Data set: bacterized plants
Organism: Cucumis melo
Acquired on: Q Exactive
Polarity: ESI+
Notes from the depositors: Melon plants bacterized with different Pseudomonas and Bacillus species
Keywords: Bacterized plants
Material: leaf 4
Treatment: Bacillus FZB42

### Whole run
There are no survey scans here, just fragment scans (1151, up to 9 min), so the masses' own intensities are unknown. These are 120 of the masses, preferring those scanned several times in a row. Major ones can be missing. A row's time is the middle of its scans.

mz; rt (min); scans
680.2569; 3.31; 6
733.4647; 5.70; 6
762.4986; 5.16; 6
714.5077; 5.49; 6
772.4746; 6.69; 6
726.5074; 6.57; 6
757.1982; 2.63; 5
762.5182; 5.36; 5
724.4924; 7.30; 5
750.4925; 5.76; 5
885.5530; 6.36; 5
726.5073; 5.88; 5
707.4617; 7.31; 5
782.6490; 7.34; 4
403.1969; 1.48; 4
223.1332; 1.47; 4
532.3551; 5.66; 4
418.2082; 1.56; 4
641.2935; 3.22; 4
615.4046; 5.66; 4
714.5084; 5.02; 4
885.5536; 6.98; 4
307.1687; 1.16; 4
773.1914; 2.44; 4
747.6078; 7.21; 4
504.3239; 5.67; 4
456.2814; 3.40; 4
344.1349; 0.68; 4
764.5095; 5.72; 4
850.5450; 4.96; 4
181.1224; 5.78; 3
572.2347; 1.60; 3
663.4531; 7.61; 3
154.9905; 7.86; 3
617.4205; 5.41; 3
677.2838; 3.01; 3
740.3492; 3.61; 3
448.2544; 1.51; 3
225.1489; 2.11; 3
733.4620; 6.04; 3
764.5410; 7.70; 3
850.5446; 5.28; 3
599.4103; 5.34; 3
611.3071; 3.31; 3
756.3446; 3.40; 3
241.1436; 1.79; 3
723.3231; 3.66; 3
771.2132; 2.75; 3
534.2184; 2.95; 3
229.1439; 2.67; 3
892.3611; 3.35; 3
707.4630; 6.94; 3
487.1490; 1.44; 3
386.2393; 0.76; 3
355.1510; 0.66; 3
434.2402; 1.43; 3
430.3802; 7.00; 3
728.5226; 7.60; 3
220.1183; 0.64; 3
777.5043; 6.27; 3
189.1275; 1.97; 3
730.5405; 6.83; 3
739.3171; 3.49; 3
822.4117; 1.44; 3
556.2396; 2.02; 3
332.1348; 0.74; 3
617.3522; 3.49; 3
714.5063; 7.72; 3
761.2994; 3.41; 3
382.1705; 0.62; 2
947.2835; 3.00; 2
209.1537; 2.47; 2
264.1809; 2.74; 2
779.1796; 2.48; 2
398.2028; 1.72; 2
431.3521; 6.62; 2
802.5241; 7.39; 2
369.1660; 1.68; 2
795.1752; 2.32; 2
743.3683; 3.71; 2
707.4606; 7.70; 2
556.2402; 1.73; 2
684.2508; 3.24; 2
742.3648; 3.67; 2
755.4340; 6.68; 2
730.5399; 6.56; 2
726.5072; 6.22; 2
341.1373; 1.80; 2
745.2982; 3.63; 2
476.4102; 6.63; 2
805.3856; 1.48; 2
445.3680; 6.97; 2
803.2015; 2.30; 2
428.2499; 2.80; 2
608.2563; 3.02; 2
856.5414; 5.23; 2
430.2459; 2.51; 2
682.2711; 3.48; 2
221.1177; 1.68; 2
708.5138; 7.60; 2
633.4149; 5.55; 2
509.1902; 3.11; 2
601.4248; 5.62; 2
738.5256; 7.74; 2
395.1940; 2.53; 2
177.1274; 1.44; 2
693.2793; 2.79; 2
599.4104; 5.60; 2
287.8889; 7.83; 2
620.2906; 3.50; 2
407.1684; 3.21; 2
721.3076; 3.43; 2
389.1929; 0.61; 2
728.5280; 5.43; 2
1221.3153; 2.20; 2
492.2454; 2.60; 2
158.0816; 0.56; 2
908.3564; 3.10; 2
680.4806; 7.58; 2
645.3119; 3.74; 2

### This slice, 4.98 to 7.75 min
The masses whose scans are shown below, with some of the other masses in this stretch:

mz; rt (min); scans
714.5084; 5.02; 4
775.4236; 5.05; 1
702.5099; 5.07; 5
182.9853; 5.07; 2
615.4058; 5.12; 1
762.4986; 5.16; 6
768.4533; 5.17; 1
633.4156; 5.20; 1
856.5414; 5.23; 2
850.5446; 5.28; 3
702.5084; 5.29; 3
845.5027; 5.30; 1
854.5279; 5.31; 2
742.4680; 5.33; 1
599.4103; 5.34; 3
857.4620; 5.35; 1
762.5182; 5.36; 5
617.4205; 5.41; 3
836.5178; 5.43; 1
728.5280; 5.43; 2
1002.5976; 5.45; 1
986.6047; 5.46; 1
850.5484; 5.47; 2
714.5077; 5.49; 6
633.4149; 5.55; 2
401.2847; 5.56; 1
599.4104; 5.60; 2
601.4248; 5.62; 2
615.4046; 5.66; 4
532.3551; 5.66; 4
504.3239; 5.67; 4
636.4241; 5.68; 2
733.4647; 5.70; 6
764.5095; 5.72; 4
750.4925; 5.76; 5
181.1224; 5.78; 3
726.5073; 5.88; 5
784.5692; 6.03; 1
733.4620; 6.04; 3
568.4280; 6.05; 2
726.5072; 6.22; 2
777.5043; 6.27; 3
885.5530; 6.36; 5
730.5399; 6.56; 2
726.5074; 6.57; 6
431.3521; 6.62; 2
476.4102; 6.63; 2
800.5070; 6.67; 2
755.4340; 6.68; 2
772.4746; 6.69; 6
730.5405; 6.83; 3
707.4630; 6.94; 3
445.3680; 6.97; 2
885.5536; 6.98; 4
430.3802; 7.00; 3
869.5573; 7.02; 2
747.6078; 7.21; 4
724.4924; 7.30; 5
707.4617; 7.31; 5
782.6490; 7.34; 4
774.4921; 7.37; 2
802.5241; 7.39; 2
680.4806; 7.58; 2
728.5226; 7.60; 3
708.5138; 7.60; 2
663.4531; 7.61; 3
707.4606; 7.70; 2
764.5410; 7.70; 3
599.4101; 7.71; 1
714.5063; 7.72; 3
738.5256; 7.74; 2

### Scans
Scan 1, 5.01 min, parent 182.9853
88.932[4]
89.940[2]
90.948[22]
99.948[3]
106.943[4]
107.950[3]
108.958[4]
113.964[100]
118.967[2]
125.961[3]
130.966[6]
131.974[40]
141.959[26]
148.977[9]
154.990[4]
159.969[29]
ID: Likely inorganic or metal-containing ion. Estimated probability 0.80.

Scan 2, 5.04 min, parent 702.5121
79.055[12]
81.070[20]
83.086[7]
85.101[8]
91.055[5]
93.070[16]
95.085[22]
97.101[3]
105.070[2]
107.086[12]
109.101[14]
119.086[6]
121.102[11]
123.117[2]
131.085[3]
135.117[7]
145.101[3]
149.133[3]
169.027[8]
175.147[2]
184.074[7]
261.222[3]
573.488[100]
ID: Tentatively CCC=CCC=CCC=CCCCCCCCC(=O)OC(COC(=O)CCCCCCCCCCCCCCC)COP(=O)(O)OC or a related isomer (C38H69O8P, [M+NH4]+). Estimated probability 0.61. Likely class: Glycerophospholipids.
Peak formulas, by exact mass:
79.055 = C6H7+
81.070 = C6H9+
83.086 = C6H11+
85.101 = C6H13+
91.055 = C7H7+
93.070 = C7H9+
95.085 = C7H11+
107.086 = C8H11+
109.101 = C8H13+
119.086 = C9H11+
121.102 = C9H13+
135.117 = C10H15+
169.027 = C4H10O5P+
184.074 = C5H15NO4P+
573.488 = C37H65O4+

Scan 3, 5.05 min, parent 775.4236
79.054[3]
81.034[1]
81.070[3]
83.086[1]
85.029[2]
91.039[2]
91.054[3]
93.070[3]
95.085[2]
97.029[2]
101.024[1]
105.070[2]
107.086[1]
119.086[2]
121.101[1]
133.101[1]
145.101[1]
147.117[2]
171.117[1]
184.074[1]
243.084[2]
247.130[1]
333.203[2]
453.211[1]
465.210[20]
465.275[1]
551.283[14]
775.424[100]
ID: Tentative composition C40H64NaO13+. Estimated probability 0.51.
Peak formulas, by exact mass:
79.054 = C6H7+
81.034 = C5H5O+
81.070 = C6H9+
85.029 = C4H5O2+
91.039 = C3H7O3+
91.054 = C7H7+
93.070 = C7H9+
95.085 = C7H11+
97.029 = C5H5O2+
105.070 = C8H9+
107.086 = C8H11+
119.086 = C9H11+
133.101 = C10H13+
147.117 = C11H15+
171.117 = C13H15+
243.084 = C9H16NaO6+
247.130 = C13H20NaO3+
333.203 = C18H30NaO4+
465.210 = C22H34NaO9+
775.424 = precursor

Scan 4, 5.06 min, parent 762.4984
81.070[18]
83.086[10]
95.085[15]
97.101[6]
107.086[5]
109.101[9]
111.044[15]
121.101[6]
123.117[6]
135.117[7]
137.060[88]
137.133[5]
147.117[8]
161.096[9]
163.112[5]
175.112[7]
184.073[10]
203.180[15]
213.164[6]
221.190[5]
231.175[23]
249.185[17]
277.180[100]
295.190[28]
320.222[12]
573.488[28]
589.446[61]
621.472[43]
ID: Small ions: 147.117 C11H15+, 137.133 C10H17+, 135.117 C10H15+, 123.117 C9H15+, 121.101 C9H13+, 109.101 C8H13+, 107.086 C8H11+, 97.101 C7H13+, 95.085 C7H11+, 83.086 C6H11+, 81.070 C6H9+. Formula: undetermined. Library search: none.

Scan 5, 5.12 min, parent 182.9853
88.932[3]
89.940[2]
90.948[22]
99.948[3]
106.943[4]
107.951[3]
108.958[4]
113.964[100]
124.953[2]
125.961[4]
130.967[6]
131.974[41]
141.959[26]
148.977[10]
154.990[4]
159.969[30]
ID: Probably not a sample metabolite as such: iron adduct ion, FeC5H7N2O2+. Estimated probability 0.91.

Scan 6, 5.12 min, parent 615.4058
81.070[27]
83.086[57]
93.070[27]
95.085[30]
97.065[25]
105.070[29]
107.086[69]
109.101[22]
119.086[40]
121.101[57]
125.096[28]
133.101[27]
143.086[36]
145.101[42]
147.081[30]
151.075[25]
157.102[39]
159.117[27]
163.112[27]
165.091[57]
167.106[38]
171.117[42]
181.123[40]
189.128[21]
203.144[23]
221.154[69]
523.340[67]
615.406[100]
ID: Tentative composition C40H55O5+. Estimated probability 0.67.
Peak formulas, by exact mass:
81.070 = C6H9+
83.086 = C6H11+
93.070 = C7H9+
95.085 = C7H11+
97.065 = C6H9O+
105.070 = C8H9+
107.086 = C8H11+
109.101 = C8H13+
119.086 = C9H11+
121.101 = C9H13+
125.096 = C8H13O+
133.101 = C10H13+
143.086 = C11H11+
145.101 = C11H13+
147.081 = C10H11O+
151.075 = C9H11O2+
157.102 = C12H13+
159.117 = C12H15+
163.112 = C11H15O+
165.091 = C10H13O2+
167.106 = C10H15O2+
171.117 = C13H15+
181.123 = C11H17O2+
189.128 = C13H17O+
203.144 = C14H19O+
221.154 = C14H21O2+
523.340 = C33H47O5+
615.406 = precursor

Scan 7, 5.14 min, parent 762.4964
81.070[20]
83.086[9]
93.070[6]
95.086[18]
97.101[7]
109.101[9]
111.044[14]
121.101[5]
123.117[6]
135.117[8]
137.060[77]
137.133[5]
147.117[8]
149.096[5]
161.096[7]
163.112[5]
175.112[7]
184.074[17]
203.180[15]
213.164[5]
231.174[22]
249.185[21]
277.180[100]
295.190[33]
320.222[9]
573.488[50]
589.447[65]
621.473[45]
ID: Small ions: 149.096 C10H13O+, 147.117 C11H15+, 137.133 C10H17+, 135.117 C10H15+, 123.117 C9H15+, 121.101 C9H13+, 109.101 C8H13+, 97.101 C7H13+, 95.086 C7H11+, 93.070 C7H9+, 83.086 C6H11+, 81.070 C6H9+. Formula: undetermined. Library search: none.

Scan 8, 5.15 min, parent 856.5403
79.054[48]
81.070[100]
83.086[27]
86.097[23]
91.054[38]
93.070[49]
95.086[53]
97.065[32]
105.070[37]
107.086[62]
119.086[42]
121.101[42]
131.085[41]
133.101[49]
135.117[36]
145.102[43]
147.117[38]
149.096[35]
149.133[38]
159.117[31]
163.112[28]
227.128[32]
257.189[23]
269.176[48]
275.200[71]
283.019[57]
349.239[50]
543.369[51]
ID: Small ions: 163.112 C11H15O+, 159.117 C12H15+, 149.133 C11H17+, 149.096 C10H13O+, 147.117 C11H15+, 145.102 C11H13+, 135.117 C10H15+, 133.101 C10H13+, 131.085 C10H11+, 121.101 C9H13+, 119.086 C9H11+, 107.086 C8H11+, 105.070 C8H9+, 97.065 C6H9O+, 95.086 C7H11+, 93.070 C7H9+, 91.054 C7H7+, 86.097 C5H12N+, 83.086 C6H11+, 81.070 C6H9+, 79.054 C6H7+. Commonly read as 91.054 (benzyl or tropylium), though other structures fit. Formula: undetermined. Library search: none.

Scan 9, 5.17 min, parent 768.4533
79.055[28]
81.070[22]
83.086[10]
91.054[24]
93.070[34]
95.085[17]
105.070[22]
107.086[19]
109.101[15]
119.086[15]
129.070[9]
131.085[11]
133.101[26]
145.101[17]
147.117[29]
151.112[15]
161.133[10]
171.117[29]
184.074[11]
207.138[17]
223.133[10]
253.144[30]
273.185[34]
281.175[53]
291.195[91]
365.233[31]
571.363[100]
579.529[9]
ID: Ion C40H66NO13+, likely [M+NH4]+ of C40H62O13; structure open. Estimated probability 0.75.
Peak formulas, by exact mass:
79.055 = C6H7+
81.070 = C6H9+
83.086 = C6H11+
91.054 = C7H7+
93.070 = C7H9+
95.085 = C7H11+
105.070 = C8H9+
107.086 = C8H11+
109.101 = C8H13+
119.086 = C9H11+
129.070 = C10H9+
131.085 = C10H11+
133.101 = C10H13+
145.101 = C11H13+
147.117 = C11H15+
151.112 = C10H15O+
161.133 = C12H17+
171.117 = C13H15+
207.138 = C13H19O2+
223.133 = C13H19O3+
253.144 = C14H21O4+
273.185 = C18H25O2+
281.175 = C16H25O4+
291.195 = C18H27O3+
365.233 = C21H33O5+
571.363 = C34H51O7+

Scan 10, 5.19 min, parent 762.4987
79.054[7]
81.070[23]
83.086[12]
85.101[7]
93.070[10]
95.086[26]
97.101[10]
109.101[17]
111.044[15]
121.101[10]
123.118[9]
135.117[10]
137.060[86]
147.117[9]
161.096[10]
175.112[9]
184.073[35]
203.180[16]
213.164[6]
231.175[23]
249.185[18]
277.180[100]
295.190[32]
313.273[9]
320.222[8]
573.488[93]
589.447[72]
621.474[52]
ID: Small ions: 147.117 C11H15+, 135.117 C10H15+, 123.118 C9H15+, 121.101 C9H13+, 109.101 C8H13+, 97.101 C7H13+, 95.086 C7H11+, 93.070 C7H9+, 85.101 C6H13+, 83.086 C6H11+, 81.070 C6H9+, 79.054 C6H7+. Formula: undetermined. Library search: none.

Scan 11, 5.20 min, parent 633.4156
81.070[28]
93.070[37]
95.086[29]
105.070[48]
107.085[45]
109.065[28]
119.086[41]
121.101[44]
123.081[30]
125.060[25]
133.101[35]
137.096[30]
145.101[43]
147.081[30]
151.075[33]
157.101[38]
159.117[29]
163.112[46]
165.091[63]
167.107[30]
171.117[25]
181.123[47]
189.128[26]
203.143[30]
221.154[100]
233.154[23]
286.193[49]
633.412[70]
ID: Tentative composition C40H57O6+. Estimated probability 0.64.
Peak formulas, by exact mass:
81.070 = C6H9+
93.070 = C7H9+
95.086 = C7H11+
105.070 = C8H9+
107.085 = C8H11+
109.065 = C7H9O+
119.086 = C9H11+
121.101 = C9H13+
123.081 = C8H11O+
125.060 = C7H9O2+
133.101 = C10H13+
137.096 = C9H13O+
145.101 = C11H13+
147.081 = C10H11O+
151.075 = C9H11O2+
157.101 = C12H13+
159.117 = C12H15+
163.112 = C11H15O+
165.091 = C10H13O2+
167.107 = C10H15O2+
171.117 = C13H15+
181.123 = C11H17O2+
189.128 = C13H17O+
203.143 = C14H19O+
221.154 = C14H21O2+
233.154 = C15H21O2+
286.193 = C19H26O2+•
633.412 = precursor

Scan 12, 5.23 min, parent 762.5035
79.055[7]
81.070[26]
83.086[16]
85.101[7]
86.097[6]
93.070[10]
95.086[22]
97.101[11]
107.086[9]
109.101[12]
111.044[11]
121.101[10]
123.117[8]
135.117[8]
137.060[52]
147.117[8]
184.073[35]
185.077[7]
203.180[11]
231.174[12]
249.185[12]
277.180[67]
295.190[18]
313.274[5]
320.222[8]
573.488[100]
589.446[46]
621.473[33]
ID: Tentative composition C41H74NNaO8P+.
Peak formulas, by exact mass:
79.055 = C6H7+
81.070 = C6H9+
83.086 = C6H11+
85.101 = C6H13+
86.097 = C5H12N+
93.070 = C7H9+
95.086 = C7H11+
97.101 = C7H13+
107.086 = C8H11+
109.101 = C8H13+
111.044 = C6H7O2+
121.101 = C9H13+
123.117 = C9H15+
135.117 = C10H15+
137.060 = C8H9O2+
147.117 = C11H15+
203.180 = C15H23+
231.174 = C16H23O+
249.185 = C16H25O2+
277.180 = C17H25O3+
295.190 = C17H27O4+
313.274 = C19H37O3+
320.222 = C19H30NO3+

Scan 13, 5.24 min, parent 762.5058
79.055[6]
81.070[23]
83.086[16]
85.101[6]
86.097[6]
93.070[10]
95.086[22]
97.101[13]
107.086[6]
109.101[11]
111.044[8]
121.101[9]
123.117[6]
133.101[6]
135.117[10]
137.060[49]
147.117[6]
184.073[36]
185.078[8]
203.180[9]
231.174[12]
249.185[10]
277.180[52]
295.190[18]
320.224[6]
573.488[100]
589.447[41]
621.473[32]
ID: Likely the lipid PE 36:4 (C41H74NO8P, [M+Na]+). Another ion of the same compound would help confirm this. Estimated probability 0.85.
Peak formulas, by exact mass:
79.055 = C6H7+
81.070 = C6H9+
83.086 = C6H11+
85.101 = C6H13+
86.097 = C5H12N+
93.070 = C7H9+
95.086 = C7H11+
97.101 = C7H13+
107.086 = C8H11+
109.101 = C8H13+
111.044 = C6H7O2+
121.101 = C9H13+
123.117 = C9H15+
133.101 = C10H13+
135.117 = C10H15+
137.060 = C8H9O2+
147.117 = C11H15+
203.180 = C15H23+
231.174 = C16H23O+
249.185 = C16H25O2+
277.180 = C17H25O3+
295.190 = C17H27O4+
320.224 = C19H30NO3+

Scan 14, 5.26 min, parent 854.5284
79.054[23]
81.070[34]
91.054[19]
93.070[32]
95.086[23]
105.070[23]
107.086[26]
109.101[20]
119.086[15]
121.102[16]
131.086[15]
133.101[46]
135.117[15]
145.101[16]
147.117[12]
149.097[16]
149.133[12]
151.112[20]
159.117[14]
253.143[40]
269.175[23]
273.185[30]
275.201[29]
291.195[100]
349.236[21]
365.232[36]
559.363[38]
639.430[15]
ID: Small ions: 159.117 C12H15+, 151.112 C10H15O+, 149.133 C11H17+, 149.097 C10H13O+, 147.117 C11H15+, 145.101 C11H13+, 135.117 C10H15+, 133.101 C10H13+, 131.086 C10H11+, 121.102 C9H13+, 119.086 C9H11+, 109.101 C8H13+, 107.086 C8H11+, 105.070 C8H9+, 95.086 C7H11+, 93.070 C7H9+, 91.054 C7H7+, 81.070 C6H9+, 79.054 C6H7+. Commonly read as 91.054 (benzyl or tropylium), though other structures fit. Formula: undetermined. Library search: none.

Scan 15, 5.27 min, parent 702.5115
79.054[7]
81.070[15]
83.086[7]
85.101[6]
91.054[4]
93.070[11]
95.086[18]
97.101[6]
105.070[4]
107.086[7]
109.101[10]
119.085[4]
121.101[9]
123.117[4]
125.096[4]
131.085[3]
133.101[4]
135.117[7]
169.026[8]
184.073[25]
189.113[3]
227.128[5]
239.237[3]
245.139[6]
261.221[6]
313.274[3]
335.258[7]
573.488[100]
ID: Tentative composition C38H73NO8P+. Estimated probability 0.85. Likely class: Glycerophospholipids. A better scan would help confirm this.
Peak formulas, by exact mass:
79.054 = C6H7+
81.070 = C6H9+
83.086 = C6H11+
85.101 = C6H13+
91.054 = C7H7+
93.070 = C7H9+
95.086 = C7H11+
97.101 = C7H13+
107.086 = C8H11+
109.101 = C8H13+
121.101 = C9H13+
123.117 = C9H15+
125.096 = C8H13O+
133.101 = C10H13+
135.117 = C10H15+
169.026 = C4H10O5P+
184.073 = C5H15NO4P+
227.128 = C12H19O4+
245.139 = C12H21O5+
261.221 = C18H29O+
335.258 = C21H35O3+
573.488 = C37H65O4+

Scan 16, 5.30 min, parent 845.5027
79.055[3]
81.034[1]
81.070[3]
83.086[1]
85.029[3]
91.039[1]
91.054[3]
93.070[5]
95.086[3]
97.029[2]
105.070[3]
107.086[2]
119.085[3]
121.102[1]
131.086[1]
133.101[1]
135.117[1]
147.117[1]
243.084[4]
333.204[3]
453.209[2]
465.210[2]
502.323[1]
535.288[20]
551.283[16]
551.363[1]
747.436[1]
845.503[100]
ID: Ion C45H74NaO13+, likely [M+Na]+ of C45H74O13; structure open. Estimated probability 0.72.
Peak formulas, by exact mass:
79.055 = C6H7+
81.034 = C5H5O+
81.070 = C6H9+
85.029 = C4H5O2+
91.039 = C3H7O3+
91.054 = C7H7+
93.070 = C7H9+
95.086 = C7H11+
97.029 = C5H5O2+
105.070 = C8H9+
107.086 = C8H11+
119.085 = C9H11+
121.102 = C9H13+
131.086 = C10H11+
133.101 = C10H13+
135.117 = C10H15+
147.117 = C11H15+
243.084 = C9H16NaO6+
453.209 = C21H34NaO9+
747.436 = C41H63O12+
845.503 = precursor

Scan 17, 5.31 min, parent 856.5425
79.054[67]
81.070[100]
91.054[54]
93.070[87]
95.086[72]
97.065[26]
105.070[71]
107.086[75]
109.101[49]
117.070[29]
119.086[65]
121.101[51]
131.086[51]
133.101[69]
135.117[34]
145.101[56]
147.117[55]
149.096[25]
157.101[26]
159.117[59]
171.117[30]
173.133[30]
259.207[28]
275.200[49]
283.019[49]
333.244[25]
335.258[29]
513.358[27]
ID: Small ions: 173.133 C13H17+, 171.117 C13H15+, 159.117 C12H15+, 157.101 C12H13+, 147.117 C11H15+, 145.101 C11H13+, 135.117 C10H15+, 133.101 C10H13+, 131.086 C10H11+, 121.101 C9H13+, 119.086 C9H11+, 117.070 C9H9+, 109.101 C8H13+, 107.086 C8H11+, 105.070 C8H9+, 97.065 C6H9O+, 95.086 C7H11+, 93.070 C7H9+, 91.054 C7H7+, 81.070 C6H9+, 79.054 C6H7+. Commonly read as 91.054 (benzyl or tropylium), though other structures fit. Formula: undetermined. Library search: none.

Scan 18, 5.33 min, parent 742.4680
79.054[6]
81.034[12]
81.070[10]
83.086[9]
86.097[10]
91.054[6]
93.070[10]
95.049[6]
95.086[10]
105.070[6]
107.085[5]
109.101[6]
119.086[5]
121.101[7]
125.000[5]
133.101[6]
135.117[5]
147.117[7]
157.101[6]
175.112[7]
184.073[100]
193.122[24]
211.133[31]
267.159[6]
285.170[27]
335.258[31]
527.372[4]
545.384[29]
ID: Small ions: 157.101 C12H13+, 147.117 C11H15+, 133.101 C10H13+, 121.101 C9H13+, 109.101 C8H13+, 107.085 C8H11+, 105.070 C8H9+, 95.086 C7H11+, 95.049 C6H7O+, 93.070 C7H9+, 91.054 C7H7+, 86.097 C5H12N+, 83.086 C6H11+, 81.070 C6H9+, 81.034 C5H5O+, 79.054 C6H7+. Tentative formulas, best first: C46H64NO7+, score 0.31; C39H69NO10P+, score 0.18. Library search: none.

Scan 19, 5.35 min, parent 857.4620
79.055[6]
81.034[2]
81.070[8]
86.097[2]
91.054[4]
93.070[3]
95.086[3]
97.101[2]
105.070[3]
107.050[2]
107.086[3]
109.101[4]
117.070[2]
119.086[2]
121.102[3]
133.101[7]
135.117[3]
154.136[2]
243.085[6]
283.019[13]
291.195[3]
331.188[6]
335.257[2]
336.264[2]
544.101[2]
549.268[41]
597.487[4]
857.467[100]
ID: Small ions: 135.117 C10H15+, 133.101 C10H13+, 121.102 C9H13+, 119.086 C9H11+, 109.101 C8H13+, 107.086 C8H11+, 105.070 C8H9+, 95.086 C7H11+, 93.070 C7H9+, 91.054 C7H7+, 81.070 C6H9+, 81.034 C5H5O+, 79.055 C6H7+. Formula: undetermined. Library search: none.

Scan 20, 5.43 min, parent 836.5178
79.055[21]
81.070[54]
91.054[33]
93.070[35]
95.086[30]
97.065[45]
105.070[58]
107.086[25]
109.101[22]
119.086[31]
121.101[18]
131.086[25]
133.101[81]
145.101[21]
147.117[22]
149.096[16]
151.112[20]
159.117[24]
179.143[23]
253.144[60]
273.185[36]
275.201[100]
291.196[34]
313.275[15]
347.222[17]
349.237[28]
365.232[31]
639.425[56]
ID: Ion C45H74NO13+, likely [M+NH4]+ of C45H70O13; structure open. Estimated probability 0.85.
Peak formulas, by exact mass:
79.055 = C6H7+
81.070 = C6H9+
91.054 = C7H7+
93.070 = C7H9+
95.086 = C7H11+
97.065 = C6H9O+
105.070 = C8H9+
107.086 = C8H11+
109.101 = C8H13+
119.086 = C9H11+
121.101 = C9H13+
131.086 = C10H11+
133.101 = C10H13+
145.101 = C11H13+
147.117 = C11H15+
149.096 = C10H13O+
151.112 = C10H15O+
159.117 = C12H15+
179.143 = C12H19O+
253.144 = C14H21O4+
273.185 = C18H25O2+
275.201 = C18H27O2+
291.196 = C18H27O3+
313.275 = C19H37O3+
347.222 = C21H31O4+
349.237 = C21H33O4+
365.232 = C21H33O5+
639.425 = C39H59O7+

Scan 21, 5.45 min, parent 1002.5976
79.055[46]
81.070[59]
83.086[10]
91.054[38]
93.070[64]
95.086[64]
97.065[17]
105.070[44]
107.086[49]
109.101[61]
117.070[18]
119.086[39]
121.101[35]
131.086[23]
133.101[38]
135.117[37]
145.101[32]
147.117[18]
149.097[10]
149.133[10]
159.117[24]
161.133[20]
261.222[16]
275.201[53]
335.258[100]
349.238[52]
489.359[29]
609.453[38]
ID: Small ions: 161.133 C12H17+, 159.117 C12H15+, 149.133 C11H17+, 149.097 C10H13O+, 147.117 C11H15+, 145.101 C11H13+, 135.117 C10H15+, 133.101 C10H13+, 131.086 C10H11+, 121.101 C9H13+, 119.086 C9H11+, 117.070 C9H9+, 109.101 C8H13+, 107.086 C8H11+, 105.070 C8H9+, 95.086 C7H11+, 93.070 C7H9+, 91.054 C7H7+, 83.086 C6H11+, 81.070 C6H9+, 79.055 C6H7+. Commonly read as 91.054 (benzyl or tropylium), though other structures fit. Formula: undetermined. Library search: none.

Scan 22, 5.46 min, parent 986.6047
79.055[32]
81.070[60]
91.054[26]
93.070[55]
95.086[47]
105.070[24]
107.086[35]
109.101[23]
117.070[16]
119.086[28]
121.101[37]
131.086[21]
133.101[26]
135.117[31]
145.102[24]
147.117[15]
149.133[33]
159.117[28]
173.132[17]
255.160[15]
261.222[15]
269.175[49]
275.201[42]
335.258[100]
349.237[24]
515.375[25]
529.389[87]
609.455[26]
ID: Small ions: 173.132 C13H17+, 159.117 C12H15+, 149.133 C11H17+, 147.117 C11H15+, 145.102 C11H13+, 135.117 C10H15+, 133.101 C10H13+, 131.086 C10H11+, 121.101 C9H13+, 119.086 C9H11+, 117.070 C9H9+, 109.101 C8H13+, 107.086 C8H11+, 105.070 C8H9+, 95.086 C7H11+, 93.070 C7H9+, 91.054 C7H7+, 81.070 C6H9+, 79.055 C6H7+. Commonly read as 91.054 (benzyl or tropylium), though other structures fit. Formula: undetermined. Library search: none.

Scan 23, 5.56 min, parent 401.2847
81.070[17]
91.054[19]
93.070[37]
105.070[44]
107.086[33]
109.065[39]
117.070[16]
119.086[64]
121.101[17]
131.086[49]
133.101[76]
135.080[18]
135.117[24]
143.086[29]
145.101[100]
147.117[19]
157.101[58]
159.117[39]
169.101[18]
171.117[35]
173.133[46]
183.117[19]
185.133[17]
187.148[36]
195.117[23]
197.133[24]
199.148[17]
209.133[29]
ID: Tentative formulas, best first: C29H37O+, score 0.88. Under C29H37O+: fragments: 209.133 C16H17+, 199.148 C15H19+, 197.133 C15H17+, 195.117 C15H15+, 187.148 C14H19+, 185.133 C14H17+, 183.117 C14H15+, 173.133 C13H17+, 171.117 C13H15+, 169.101 C13H13+, 159.117 C12H15+, 157.101 C12H13+, 147.117 C11H15+, 145.101 C11H13+, 143.086 C11H11+, 135.117 C10H15+, 135.080 C9H11O+, 133.101 C10H13+, 131.086 C10H11+, 121.101 C9H13+, 119.086 C9H11+, 117.070 C9H9+, 109.065 C7H9O+, 107.086 C8H11+, 105.070 C8H9+, 93.070 C7H9+, 91.054 C7H7+, 81.070 C6H9+. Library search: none.

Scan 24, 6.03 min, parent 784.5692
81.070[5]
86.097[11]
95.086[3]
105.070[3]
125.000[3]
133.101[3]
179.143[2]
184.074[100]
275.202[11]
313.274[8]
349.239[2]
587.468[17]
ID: Small ions: 86.097 C5H12N+, 81.070 C6H9+. Formula: undetermined. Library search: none.

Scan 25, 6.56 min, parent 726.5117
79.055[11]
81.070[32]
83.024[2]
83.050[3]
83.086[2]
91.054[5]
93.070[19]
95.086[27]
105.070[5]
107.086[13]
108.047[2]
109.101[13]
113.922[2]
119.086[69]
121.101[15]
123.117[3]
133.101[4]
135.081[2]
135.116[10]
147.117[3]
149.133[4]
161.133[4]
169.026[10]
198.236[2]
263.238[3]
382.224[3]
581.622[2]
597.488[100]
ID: Tentatively CCC=CCC=CCC=CCCCCCCCC(=O)OC(COC(=O)CCCCCCCC=CCC=CCCCCC)COP(=O)(O)OC or a related isomer (C40H69O8P, [M+NH4]+). Estimated probability 0.65. Likely class: Glycerophospholipids.
Peak formulas, by exact mass:
79.055 = C6H7+
81.070 = C6H9+
91.054 = C7H7+
93.070 = C7H9+
95.086 = C7H11+
105.070 = C8H9+
107.086 = C8H11+
109.101 = C8H13+
119.086 = C9H11+
121.101 = C9H13+
135.116 = C10H15+
149.133 = C11H17+
169.026 = C4H10O5P+

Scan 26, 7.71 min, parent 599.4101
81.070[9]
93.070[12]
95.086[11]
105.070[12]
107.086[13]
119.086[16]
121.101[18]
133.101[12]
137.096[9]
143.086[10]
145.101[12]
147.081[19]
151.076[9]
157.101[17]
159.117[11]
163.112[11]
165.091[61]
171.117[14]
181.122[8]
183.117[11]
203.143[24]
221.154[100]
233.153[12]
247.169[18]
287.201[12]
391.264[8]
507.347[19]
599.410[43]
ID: Tentative composition C40H55O4+. Estimated probability 0.81.
Peak formulas, by exact mass:
81.070 = C6H9+
93.070 = C7H9+
95.086 = C7H11+
105.070 = C8H9+
107.086 = C8H11+
119.086 = C9H11+
121.101 = C9H13+
133.101 = C10H13+
137.096 = C9H13O+
143.086 = C11H11+
145.101 = C11H13+
147.081 = C10H11O+
151.076 = C9H11O2+
157.101 = C12H13+
159.117 = C12H15+
163.112 = C11H15O+
165.091 = C10H13O2+
171.117 = C13H15+
181.122 = C11H17O2+
183.117 = C14H15+
203.143 = C14H19O+
221.154 = C14H21O2+
233.153 = C15H21O2+
247.169 = C16H23O2+
287.201 = C19H27O2+
391.264 = C27H35O2+
507.347 = C33H47O4+
599.410 = precursor

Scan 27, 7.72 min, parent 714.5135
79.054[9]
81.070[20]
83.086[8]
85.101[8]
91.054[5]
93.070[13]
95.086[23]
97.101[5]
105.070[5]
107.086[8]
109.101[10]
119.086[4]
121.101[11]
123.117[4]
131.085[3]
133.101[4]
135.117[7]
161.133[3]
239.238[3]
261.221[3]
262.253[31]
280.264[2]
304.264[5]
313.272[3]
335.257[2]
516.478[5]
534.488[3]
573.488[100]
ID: Small ions: 135.117 C10H15+, 121.101 C9H13+, 109.101 C8H13+, 107.086 C8H11+, 95.086 C7H11+, 93.070 C7H9+, 91.054 C7H7+, 85.101 C6H13+, 83.086 C6H11+, 81.070 C6H9+, 79.054 C6H7+. Tentative formulas, best first: C39H72NO10+, score 0.32. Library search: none.

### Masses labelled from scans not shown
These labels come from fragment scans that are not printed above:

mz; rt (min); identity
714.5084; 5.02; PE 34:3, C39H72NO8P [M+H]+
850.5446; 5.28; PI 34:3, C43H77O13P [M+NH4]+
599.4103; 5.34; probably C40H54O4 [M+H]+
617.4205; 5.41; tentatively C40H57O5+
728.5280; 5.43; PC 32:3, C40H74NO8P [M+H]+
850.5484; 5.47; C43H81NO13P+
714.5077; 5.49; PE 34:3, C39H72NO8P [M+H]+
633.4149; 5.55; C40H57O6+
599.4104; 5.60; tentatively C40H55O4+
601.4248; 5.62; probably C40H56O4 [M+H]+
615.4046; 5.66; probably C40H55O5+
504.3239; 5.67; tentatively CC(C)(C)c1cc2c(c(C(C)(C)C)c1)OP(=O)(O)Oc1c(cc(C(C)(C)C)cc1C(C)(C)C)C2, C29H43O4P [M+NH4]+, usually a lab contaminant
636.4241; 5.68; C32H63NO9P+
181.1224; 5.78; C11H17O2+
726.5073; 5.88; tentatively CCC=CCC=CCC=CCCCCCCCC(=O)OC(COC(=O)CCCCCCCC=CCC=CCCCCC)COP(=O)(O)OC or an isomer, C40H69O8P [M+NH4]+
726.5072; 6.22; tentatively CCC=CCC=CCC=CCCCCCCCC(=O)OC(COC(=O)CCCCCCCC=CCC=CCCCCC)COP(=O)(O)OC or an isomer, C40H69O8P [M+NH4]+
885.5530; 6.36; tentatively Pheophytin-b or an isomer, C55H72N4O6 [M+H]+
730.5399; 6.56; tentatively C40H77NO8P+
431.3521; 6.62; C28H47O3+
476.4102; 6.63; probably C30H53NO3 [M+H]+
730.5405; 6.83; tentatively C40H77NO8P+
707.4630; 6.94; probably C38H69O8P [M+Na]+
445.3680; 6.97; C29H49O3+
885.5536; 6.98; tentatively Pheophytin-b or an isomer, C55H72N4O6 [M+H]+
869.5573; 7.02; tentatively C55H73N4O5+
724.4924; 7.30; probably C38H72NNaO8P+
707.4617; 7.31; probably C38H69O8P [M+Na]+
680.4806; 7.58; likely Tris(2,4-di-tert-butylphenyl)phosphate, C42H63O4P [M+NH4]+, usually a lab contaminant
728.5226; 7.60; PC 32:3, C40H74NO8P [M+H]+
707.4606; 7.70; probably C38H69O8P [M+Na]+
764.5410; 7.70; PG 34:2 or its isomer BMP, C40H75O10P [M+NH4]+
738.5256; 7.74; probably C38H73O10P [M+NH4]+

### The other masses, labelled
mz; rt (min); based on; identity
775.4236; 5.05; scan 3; tentatively C40H64NaO13+
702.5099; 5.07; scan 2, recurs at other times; tentatively CCC=CCC=CCC=CCCCCCCCC(=O)OC(COC(=O)CCCCCCCCCCCCCCC)COP(=O)(O)OC or an isomer, C38H69O8P [M+NH4]+ (perhaps background, or a peak's tail)
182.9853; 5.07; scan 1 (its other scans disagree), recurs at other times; probably an inorganic or metal-containing ion (perhaps background, or a peak's tail)
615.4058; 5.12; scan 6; tentatively C40H55O5+
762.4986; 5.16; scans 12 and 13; likely PE 36:4, C41H74NO8P [M+Na]+
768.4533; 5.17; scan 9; probably C40H62O13 [M+NH4]+
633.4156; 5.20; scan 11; tentatively C40H57O6+
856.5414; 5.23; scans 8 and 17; not assigned
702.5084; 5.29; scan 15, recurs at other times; tentatively C38H73NO8P+ (perhaps background, or a peak's tail)
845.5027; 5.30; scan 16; probably C45H74O13 [M+Na]+
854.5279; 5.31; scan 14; not assigned
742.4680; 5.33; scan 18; not assigned
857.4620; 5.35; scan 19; not assigned
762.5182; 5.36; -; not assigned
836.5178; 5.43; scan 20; probably C45H70O13 [M+NH4]+
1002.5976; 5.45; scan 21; not assigned
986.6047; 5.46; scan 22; not assigned
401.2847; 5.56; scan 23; not assigned
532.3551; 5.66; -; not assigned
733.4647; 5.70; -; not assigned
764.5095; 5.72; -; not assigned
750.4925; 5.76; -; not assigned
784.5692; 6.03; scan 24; not assigned
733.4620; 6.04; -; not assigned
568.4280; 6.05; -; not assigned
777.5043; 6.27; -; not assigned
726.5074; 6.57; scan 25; tentatively CCC=CCC=CCC=CCCCCCCCC(=O)OC(COC(=O)CCCCCCCC=CCC=CCCCCC)COP(=O)(O)OC or an isomer, C40H69O8P [M+NH4]+
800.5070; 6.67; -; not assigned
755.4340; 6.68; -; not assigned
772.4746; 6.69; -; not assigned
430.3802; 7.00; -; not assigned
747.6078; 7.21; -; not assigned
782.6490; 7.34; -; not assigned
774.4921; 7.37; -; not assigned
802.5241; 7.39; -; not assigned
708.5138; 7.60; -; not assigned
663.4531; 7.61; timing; probably [M+H]+ of the molecule that gives 680.4806 (likely Tris(2,4-di-tert-butylphenyl)phosphate), usually a lab contaminant
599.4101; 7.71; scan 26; tentatively C40H55O4+
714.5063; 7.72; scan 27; not assigned

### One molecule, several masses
- At 7.58 min, 2 masses probably come from one molecule, likely Tris(2,4-di-tert-butylphenyl)phosphate (C42H63O4P), usually a lab contaminant: 680.4806 [M+NH4]+ and 663.4531 [M+H]+.